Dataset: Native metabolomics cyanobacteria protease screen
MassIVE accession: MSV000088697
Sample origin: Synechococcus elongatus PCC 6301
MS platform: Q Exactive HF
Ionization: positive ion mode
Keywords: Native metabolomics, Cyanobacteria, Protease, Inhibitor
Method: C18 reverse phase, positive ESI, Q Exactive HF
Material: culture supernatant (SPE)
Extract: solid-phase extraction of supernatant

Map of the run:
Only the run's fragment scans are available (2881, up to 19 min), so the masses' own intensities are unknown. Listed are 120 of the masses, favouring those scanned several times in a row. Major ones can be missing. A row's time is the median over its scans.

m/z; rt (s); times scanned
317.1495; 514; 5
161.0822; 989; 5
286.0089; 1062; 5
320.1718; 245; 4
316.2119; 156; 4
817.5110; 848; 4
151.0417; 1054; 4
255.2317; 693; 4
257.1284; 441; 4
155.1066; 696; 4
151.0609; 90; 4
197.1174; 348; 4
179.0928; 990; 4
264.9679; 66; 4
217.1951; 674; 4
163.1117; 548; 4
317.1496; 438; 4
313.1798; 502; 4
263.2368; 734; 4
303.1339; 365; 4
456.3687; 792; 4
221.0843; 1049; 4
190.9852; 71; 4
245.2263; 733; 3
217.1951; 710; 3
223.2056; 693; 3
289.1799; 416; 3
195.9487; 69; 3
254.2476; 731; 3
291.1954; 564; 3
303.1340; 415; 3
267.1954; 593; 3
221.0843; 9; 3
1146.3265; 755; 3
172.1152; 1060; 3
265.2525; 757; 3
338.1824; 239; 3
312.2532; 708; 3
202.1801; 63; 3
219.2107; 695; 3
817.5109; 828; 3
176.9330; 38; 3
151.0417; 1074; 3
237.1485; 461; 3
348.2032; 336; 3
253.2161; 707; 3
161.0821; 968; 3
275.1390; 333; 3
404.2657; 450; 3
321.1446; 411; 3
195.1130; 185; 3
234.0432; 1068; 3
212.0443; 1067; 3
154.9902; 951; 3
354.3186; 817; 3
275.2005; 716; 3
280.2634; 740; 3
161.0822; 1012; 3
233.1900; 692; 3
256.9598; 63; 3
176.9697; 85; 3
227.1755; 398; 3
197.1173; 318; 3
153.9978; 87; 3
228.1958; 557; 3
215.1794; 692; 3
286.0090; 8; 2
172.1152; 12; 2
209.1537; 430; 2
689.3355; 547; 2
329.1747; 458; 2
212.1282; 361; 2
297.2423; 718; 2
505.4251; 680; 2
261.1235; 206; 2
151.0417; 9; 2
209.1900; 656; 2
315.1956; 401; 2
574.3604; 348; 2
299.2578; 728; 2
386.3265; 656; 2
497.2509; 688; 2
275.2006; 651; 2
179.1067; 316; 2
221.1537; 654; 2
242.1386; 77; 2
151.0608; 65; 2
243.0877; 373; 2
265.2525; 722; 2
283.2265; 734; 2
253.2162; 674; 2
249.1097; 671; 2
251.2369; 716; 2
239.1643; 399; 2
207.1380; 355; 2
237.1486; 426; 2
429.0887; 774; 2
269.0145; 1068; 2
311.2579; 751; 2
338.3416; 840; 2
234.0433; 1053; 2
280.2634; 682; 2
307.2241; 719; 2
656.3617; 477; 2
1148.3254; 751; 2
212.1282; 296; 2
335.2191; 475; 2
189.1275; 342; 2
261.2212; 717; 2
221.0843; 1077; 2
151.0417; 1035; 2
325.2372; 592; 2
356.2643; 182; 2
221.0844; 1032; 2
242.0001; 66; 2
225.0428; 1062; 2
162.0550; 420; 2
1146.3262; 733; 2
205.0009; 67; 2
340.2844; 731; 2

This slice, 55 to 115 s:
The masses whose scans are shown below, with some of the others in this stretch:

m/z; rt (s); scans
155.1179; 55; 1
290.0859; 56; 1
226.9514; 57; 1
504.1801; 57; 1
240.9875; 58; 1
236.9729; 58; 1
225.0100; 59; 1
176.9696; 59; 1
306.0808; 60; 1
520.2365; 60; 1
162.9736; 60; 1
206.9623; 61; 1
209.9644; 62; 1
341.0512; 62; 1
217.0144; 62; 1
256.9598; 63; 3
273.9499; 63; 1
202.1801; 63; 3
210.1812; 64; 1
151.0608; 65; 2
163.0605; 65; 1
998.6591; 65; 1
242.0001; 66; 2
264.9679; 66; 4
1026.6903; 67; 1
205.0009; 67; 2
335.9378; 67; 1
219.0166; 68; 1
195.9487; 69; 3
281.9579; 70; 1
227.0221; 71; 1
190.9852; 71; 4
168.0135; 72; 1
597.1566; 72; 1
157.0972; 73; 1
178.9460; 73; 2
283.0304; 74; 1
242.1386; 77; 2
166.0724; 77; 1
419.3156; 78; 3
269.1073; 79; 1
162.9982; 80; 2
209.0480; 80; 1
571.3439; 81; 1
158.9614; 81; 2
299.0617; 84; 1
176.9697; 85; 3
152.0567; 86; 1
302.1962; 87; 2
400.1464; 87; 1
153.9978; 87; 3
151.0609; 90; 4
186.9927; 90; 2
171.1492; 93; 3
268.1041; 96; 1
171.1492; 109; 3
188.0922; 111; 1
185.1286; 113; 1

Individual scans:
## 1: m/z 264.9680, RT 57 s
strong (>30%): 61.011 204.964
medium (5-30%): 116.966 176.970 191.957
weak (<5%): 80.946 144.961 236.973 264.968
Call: Likely inorganic or metal-containing ion.

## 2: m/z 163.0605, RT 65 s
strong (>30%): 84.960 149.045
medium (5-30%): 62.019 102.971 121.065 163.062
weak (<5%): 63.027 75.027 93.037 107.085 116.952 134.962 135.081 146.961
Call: Likely siloxane background ion.

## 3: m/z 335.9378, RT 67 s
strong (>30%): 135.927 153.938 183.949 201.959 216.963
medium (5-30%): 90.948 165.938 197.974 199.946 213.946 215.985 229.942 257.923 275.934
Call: Likely inorganic or metal-containing ion.

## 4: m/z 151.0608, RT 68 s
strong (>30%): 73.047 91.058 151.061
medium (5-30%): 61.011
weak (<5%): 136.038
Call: Ion formula probably C6H15S2+.
Candidates for C6H15S2 [M]+, with the chance of each: CC[S+](CC)CCS (in silico) 20% | not listed 80%
Assigned peaks: 61.011: C2H5S+ (loss of C4H10S) | 91.058: C4H11S+ (loss of C2H4S) | 151.061: C6H15S2+ (precursor)

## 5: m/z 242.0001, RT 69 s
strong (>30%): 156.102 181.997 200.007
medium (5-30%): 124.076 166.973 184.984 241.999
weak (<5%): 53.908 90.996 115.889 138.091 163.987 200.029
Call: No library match. No formula scored well.

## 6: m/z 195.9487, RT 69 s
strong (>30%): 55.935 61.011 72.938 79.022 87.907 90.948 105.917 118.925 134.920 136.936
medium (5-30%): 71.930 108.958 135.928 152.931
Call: Likely inorganic or metal-containing ion.

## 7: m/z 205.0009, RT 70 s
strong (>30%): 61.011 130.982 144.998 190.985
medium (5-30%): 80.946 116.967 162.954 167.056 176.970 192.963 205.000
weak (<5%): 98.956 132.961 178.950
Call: Likely inorganic or metal-containing ion.

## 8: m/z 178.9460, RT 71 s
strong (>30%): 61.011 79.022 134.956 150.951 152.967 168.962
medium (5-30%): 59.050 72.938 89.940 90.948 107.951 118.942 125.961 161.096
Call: Likely inorganic or metal-containing ion.

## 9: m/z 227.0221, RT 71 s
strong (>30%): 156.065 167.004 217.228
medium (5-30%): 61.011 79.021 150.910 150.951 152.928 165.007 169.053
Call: Likely inorganic or metal-containing ion. A better scan would help confirm this.

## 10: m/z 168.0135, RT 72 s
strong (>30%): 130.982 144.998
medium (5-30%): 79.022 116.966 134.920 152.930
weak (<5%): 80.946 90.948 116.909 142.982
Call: Likely inorganic or metal-containing ion. A better scan would help confirm this.

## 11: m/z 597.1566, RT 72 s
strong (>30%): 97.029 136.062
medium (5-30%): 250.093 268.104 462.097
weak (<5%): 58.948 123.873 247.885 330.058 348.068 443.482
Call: [M+H]+ of C20H25N10O10P; a weak lead is Nc1ncnc2c1ncn2C1OC(COP(=O)(O)OC2C(CO)OC(n3cnc4c(N)ncnc43)C2O)C(O)C1O or something close to it. Likely class: Purine nucleotides.
Candidates for C20H25N10O10P [M+H]+, with the chance of each: Nc1ncnc2c1ncn2C1OC(COP(=O)(O)OC2C(CO)OC(n3cnc4c(N)ncnc43)C2O)C(O)C1O 32% | Nc1ncnc2c1ncn2C1OC(COP(=O)(O)OC2C(O)C(CO)OC2n2cnc3c(N)ncnc32)C(O)C1O 10% | Nc1ncnc2c1ncn2C1OC(COP(=O)(O)OCC2OC(n3cnc4c(N)ncnc43)C(O)C2O)C(O)C1O 4% | COC1OC(n2cnc3c(N)ncnc32)C(O)C1OP(=O)(O)OCC1OC(n2cnc3c(N)ncnc32)C(O)C1O 4% | not listed 50%
Assigned peaks: 97.029: C5H5O2+ | 136.062: C5H6N5+

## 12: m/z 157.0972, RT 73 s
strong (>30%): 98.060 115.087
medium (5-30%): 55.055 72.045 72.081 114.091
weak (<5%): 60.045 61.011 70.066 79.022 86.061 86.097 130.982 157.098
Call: Composition C7H13N2O2+; not identified further.
Assigned peaks: 55.055: C4H7+ | 72.045: C3H6NO+ (loss of C4H7NO) | 72.081: C4H10N+ (loss of C3H3NO2) | 98.060: C5H8NO+ (loss of C2H5NO) | 114.091: C6H12NO+ (loss of HNCO) | 115.087: C5H11N2O+ (loss of C2H2O) | 157.098: C7H13N2O2+ (precursor)

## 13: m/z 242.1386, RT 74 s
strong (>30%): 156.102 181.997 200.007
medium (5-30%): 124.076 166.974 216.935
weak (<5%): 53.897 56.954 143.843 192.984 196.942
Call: Ion formula probably C12H20NO4+.
Assigned peaks: 124.076: C7H10NO+ | 156.102: C8H14NO2+ (loss of C4H6O2)

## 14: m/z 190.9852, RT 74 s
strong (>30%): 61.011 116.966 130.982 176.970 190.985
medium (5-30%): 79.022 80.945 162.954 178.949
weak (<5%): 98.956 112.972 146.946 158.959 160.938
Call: Likely inorganic or metal-containing ion.

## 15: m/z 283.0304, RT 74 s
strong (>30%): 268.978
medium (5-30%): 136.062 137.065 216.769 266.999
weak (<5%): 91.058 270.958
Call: Likely inorganic or metal-containing ion.

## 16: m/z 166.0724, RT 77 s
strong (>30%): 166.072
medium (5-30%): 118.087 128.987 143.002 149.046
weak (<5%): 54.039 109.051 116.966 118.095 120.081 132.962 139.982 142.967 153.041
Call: Ion C6H8N5O+, likely [M+H]+ of C6H7N5O; structure open.

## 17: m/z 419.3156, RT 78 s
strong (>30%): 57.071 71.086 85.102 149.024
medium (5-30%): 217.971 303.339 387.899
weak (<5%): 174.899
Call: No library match. Tentative formulas, best first: C26H43O4+, score 0.81. Top candidate: [M+H]+ of C26H42O4. If C26H43O4+: fragment formulas: 149.024 C8H5O3+, 85.102 C6H13+, 71.086 C5H11+, 57.071 C4H9+.

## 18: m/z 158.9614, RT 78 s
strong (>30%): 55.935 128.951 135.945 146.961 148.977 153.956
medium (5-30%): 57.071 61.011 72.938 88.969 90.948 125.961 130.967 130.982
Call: Likely salt cluster ion.

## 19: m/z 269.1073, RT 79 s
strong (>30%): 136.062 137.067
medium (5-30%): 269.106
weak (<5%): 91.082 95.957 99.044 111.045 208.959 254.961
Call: Ion C10H14N5O4+, likely [M+H]+ of C10H13N5O4; structure open. What was isolated is the M+1 isotope of that ion.

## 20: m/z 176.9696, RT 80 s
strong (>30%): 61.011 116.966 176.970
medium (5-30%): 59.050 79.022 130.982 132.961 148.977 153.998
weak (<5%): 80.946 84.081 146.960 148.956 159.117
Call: Likely inorganic or metal-containing ion.

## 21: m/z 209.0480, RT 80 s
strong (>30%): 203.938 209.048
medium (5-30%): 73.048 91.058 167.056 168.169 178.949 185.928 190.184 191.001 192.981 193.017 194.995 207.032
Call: Likely inorganic or metal-containing ion. A better scan would help confirm this.

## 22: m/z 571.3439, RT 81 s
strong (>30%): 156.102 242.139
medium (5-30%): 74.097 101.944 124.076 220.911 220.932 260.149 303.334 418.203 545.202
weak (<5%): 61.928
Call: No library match. No formula scored well. Small ions: 156.102 C8H14NO2+, 124.076 C7H10NO+, 74.097 C4H12N+.

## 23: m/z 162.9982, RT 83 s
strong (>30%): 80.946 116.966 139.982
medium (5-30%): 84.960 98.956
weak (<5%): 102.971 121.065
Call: Likely inorganic or metal-containing ion.

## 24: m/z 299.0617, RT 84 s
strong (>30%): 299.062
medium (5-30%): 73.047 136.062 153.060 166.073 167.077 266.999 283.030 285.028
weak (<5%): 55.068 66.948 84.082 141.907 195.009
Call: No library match. No formula scored well. Small ions: 136.062 C5H6N5+. Often a marker: 136.062 (protonated adenine); isomers are possible.

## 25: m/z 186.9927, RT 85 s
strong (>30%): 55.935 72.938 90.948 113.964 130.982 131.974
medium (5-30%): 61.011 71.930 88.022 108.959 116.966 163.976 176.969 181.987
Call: Likely inorganic or metal-containing ion.

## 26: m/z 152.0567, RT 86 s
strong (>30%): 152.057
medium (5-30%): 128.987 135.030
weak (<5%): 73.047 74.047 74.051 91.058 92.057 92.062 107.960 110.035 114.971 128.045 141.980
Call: Composition C5H6N5O+; not identified further.

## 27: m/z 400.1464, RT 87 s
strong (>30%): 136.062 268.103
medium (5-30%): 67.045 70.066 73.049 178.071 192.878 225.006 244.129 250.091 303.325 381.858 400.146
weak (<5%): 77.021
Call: Ion C15H22N5O8+, likely [M+H]+ of C15H21N5O8; structure open.
Candidates for C15H21N5O8 [M+H]+, with the chance of each: OCC1OC(Nc2ncnc3c2ncn3C2OC(CO)C(O)C2O)C(O)C1O 16% | Nc1ncnc2c1ncn2C1OC(COC2OC(CO)C(O)C2O)C(O)C1O 4% | not listed 80%
Assigned peaks: 70.066: C4H8N+ | 136.062: C5H6N5+ | 178.071: C6H12NO5+ | 244.129: C10H18N3O4+ | 268.103: C9H18NO8+ | 400.146: C15H22N5O8+ (precursor)

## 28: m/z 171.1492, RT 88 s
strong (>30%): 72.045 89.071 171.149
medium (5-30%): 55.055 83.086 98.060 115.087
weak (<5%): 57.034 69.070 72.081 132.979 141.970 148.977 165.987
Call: Ion C9H19N2O+, likely [M+H]+ of C9H18N2O; structure open.
Candidates for C9H18N2O [M+H]+, with the chance of each: 3-Cyclohexyl-1,1-dimethylurea, CN(C)C(=O)NC1CCCCC1 27% | not listed 73%
Assigned peaks: 55.055: C4H7+ | 57.034: C3H5O+ | 72.045: C3H6NO+ (loss of C6H13N) | 83.086: C6H11+ (loss of C3H8N2O) | 89.071: C3H9N2O+ (loss of C6H10) | 98.060: C5H8NO+ (loss of C4H11N) | 115.087: C5H11N2O+ (loss of C4H8) | 171.149: C9H19N2O+ (precursor)

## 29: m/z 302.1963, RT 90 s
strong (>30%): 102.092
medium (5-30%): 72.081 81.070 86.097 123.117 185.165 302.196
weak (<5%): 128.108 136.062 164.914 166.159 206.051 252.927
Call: Ion formula probably C15H28NO5+.
Candidates for C15H27NO5 [M+H]+, with the chance of each: CC1(C)CC(OC(=O)CCC(=O)O)CC(C)(C)N1CCO 18% | CCON1C(C)(C)CC(OC(=O)CCC(=O)O)CC1(C)C 5% | not listed 77%
Assigned peaks: 72.081: C4H10N+ | 81.070: C6H9+ | 86.097: C5H12N+ | 102.092: C5H12NO+ | 123.117: C9H15+ | 136.062: C4H10NO4+ | 166.159: C11H20N+ | 302.196: C15H28NO5+ (precursor)

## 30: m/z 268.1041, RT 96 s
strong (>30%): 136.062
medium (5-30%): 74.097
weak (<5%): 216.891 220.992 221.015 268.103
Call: Ion C10H14N5O4+, likely [M+H]+ of C10H13N5O4; structure open.
Candidates for C10H13N5O4 [M+H]+, with the chance of each: 2-(hydroxymethyl)-5-(2-imino-1H-purin-9-yl)oxolane-3,4-diol, N=c1nc2c(c[nH]1)ncn2C1OC(CO)C(O)C1O 15% | Adenosine, Nc1ncnc2c1ncn2C1OC(CO)C(O)C1O 8% | Nc1nncc2c1ncn2C1OC(CO)C(O)C1O 5% | not listed 72%
Assigned peaks: 136.062: C5H6N5+ | 268.103: C10H14N5O4+ (precursor)

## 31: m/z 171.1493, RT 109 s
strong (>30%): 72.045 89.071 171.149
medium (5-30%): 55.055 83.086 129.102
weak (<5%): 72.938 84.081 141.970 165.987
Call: Ion C9H19N2O+, likely [M+H]+ of C9H18N2O; structure open.
Candidates for C9H18N2O [M+H]+, with the chance of each: 3-Cyclohexyl-1,1-dimethylurea, CN(C)C(=O)NC1CCCCC1 28% | not listed 72%
Assigned peaks: 55.055: C4H7+ | 72.045: C3H6NO+ (loss of C6H13N) | 83.086: C6H11+ (loss of C3H8N2O) | 89.071: C3H9N2O+ (loss of C6H10) | 129.102: C6H13N2O+ (loss of C3H6) | 171.149: C9H19N2O+ (precursor)

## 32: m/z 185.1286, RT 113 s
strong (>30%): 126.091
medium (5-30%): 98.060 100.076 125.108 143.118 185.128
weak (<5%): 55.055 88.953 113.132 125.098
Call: [M+H]+ of C9H16N2O2, probably N-[3-(2-oxopyrrolidin-1-yl)propyl]acetamide, CC(=O)NCCCN1CCCC1=O. Likely class: Pyrrolidines.
Candidates for C9H16N2O2 [M+H]+, with the chance of each: N-[3-(2-oxopyrrolidin-1-yl)propyl]acetamide, CC(=O)NCCCN1CCCC1=O 76% | not listed 24%
Assigned peaks: 98.060: C5H8NO+ (loss of C4H9NO) | 100.076: C5H10NO+ (loss of C4H7NO) | 125.108: C7H13N2+ (loss of C2H4O2) | 126.091: C7H12NO+ (*CCCN1CCCC1=O) | 143.118: C7H15N2O+ (loss of C2H2O) | 185.128: C9H17N2O2+ (precursor)

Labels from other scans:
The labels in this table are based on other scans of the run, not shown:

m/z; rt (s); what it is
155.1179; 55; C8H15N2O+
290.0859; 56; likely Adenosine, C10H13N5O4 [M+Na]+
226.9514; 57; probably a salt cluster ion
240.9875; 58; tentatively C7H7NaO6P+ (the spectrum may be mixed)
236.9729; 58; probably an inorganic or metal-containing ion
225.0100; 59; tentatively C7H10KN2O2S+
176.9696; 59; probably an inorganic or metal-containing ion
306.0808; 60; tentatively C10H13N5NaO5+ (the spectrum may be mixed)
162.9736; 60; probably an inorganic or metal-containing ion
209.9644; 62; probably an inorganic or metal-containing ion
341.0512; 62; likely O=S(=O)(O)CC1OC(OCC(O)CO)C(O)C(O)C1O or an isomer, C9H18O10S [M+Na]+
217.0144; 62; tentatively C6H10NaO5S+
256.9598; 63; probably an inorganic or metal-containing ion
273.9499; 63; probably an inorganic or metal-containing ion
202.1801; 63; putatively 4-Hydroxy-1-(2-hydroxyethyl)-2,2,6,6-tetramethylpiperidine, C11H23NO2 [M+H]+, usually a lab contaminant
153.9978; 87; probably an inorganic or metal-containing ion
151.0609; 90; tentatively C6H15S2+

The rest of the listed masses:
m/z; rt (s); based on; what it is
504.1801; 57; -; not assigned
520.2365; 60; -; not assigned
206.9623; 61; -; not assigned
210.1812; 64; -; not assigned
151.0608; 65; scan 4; tentatively C6H15S2+
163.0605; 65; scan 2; probably a siloxane background ion
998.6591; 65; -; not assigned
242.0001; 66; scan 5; not assigned
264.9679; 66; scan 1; probably an inorganic or metal-containing ion
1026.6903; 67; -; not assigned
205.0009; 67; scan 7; probably an inorganic or metal-containing ion
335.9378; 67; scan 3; probably an inorganic or metal-containing ion
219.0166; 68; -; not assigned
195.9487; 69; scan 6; probably an inorganic or metal-containing ion
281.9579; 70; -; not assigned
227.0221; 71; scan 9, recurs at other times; probably an inorganic or metal-containing ion (perhaps background, or a peak's tail)
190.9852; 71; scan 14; probably an inorganic or metal-containing ion
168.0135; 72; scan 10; probably an inorganic or metal-containing ion
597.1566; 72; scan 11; tentatively Nc1ncnc2c1ncn2C1OC(COP(=O)(O)OC2C(CO)OC(n3cnc4c(N)ncnc43)C2O)C(O)C1O or an isomer, C20H25N10O10P [M+H]+
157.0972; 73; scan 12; C7H13N2O2+
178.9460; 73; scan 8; probably an inorganic or metal-containing ion
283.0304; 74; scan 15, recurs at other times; probably an inorganic or metal-containing ion (perhaps background, or a peak's tail)
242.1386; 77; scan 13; tentatively C12H20NO4+
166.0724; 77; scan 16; probably C6H7N5O [M+H]+
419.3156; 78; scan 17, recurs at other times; not assigned (perhaps background, or a peak's tail)
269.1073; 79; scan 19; perhaps an isotope peak of C10H14N5O4+
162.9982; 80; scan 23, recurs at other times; probably an inorganic or metal-containing ion (perhaps background, or a peak's tail)
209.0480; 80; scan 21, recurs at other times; probably an inorganic or metal-containing ion (perhaps background, or a peak's tail)
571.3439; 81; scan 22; not assigned
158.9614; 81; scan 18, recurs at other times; probably a salt cluster ion (perhaps background, or a peak's tail)
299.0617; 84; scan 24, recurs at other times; not assigned (perhaps background, or a peak's tail)
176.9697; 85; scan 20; probably an inorganic or metal-containing ion
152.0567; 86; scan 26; probably C5H6N5O+
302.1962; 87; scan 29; tentatively C15H28NO5+
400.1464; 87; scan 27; probably C15H21N5O8 [M+H]+
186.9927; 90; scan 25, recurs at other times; probably an inorganic or metal-containing ion (perhaps background, or a peak's tail)
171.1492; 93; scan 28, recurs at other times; probably C9H18N2O [M+H]+ (perhaps background, or a peak's tail)
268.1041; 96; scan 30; probably C10H13N5O4 [M+H]+
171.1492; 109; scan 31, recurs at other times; probably C9H18N2O [M+H]+ (perhaps background, or a peak's tail)
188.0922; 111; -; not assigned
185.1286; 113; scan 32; likely N-[3-(2-oxopyrrolidin-1-yl)propyl]acetamide, C9H16N2O2 [M+H]+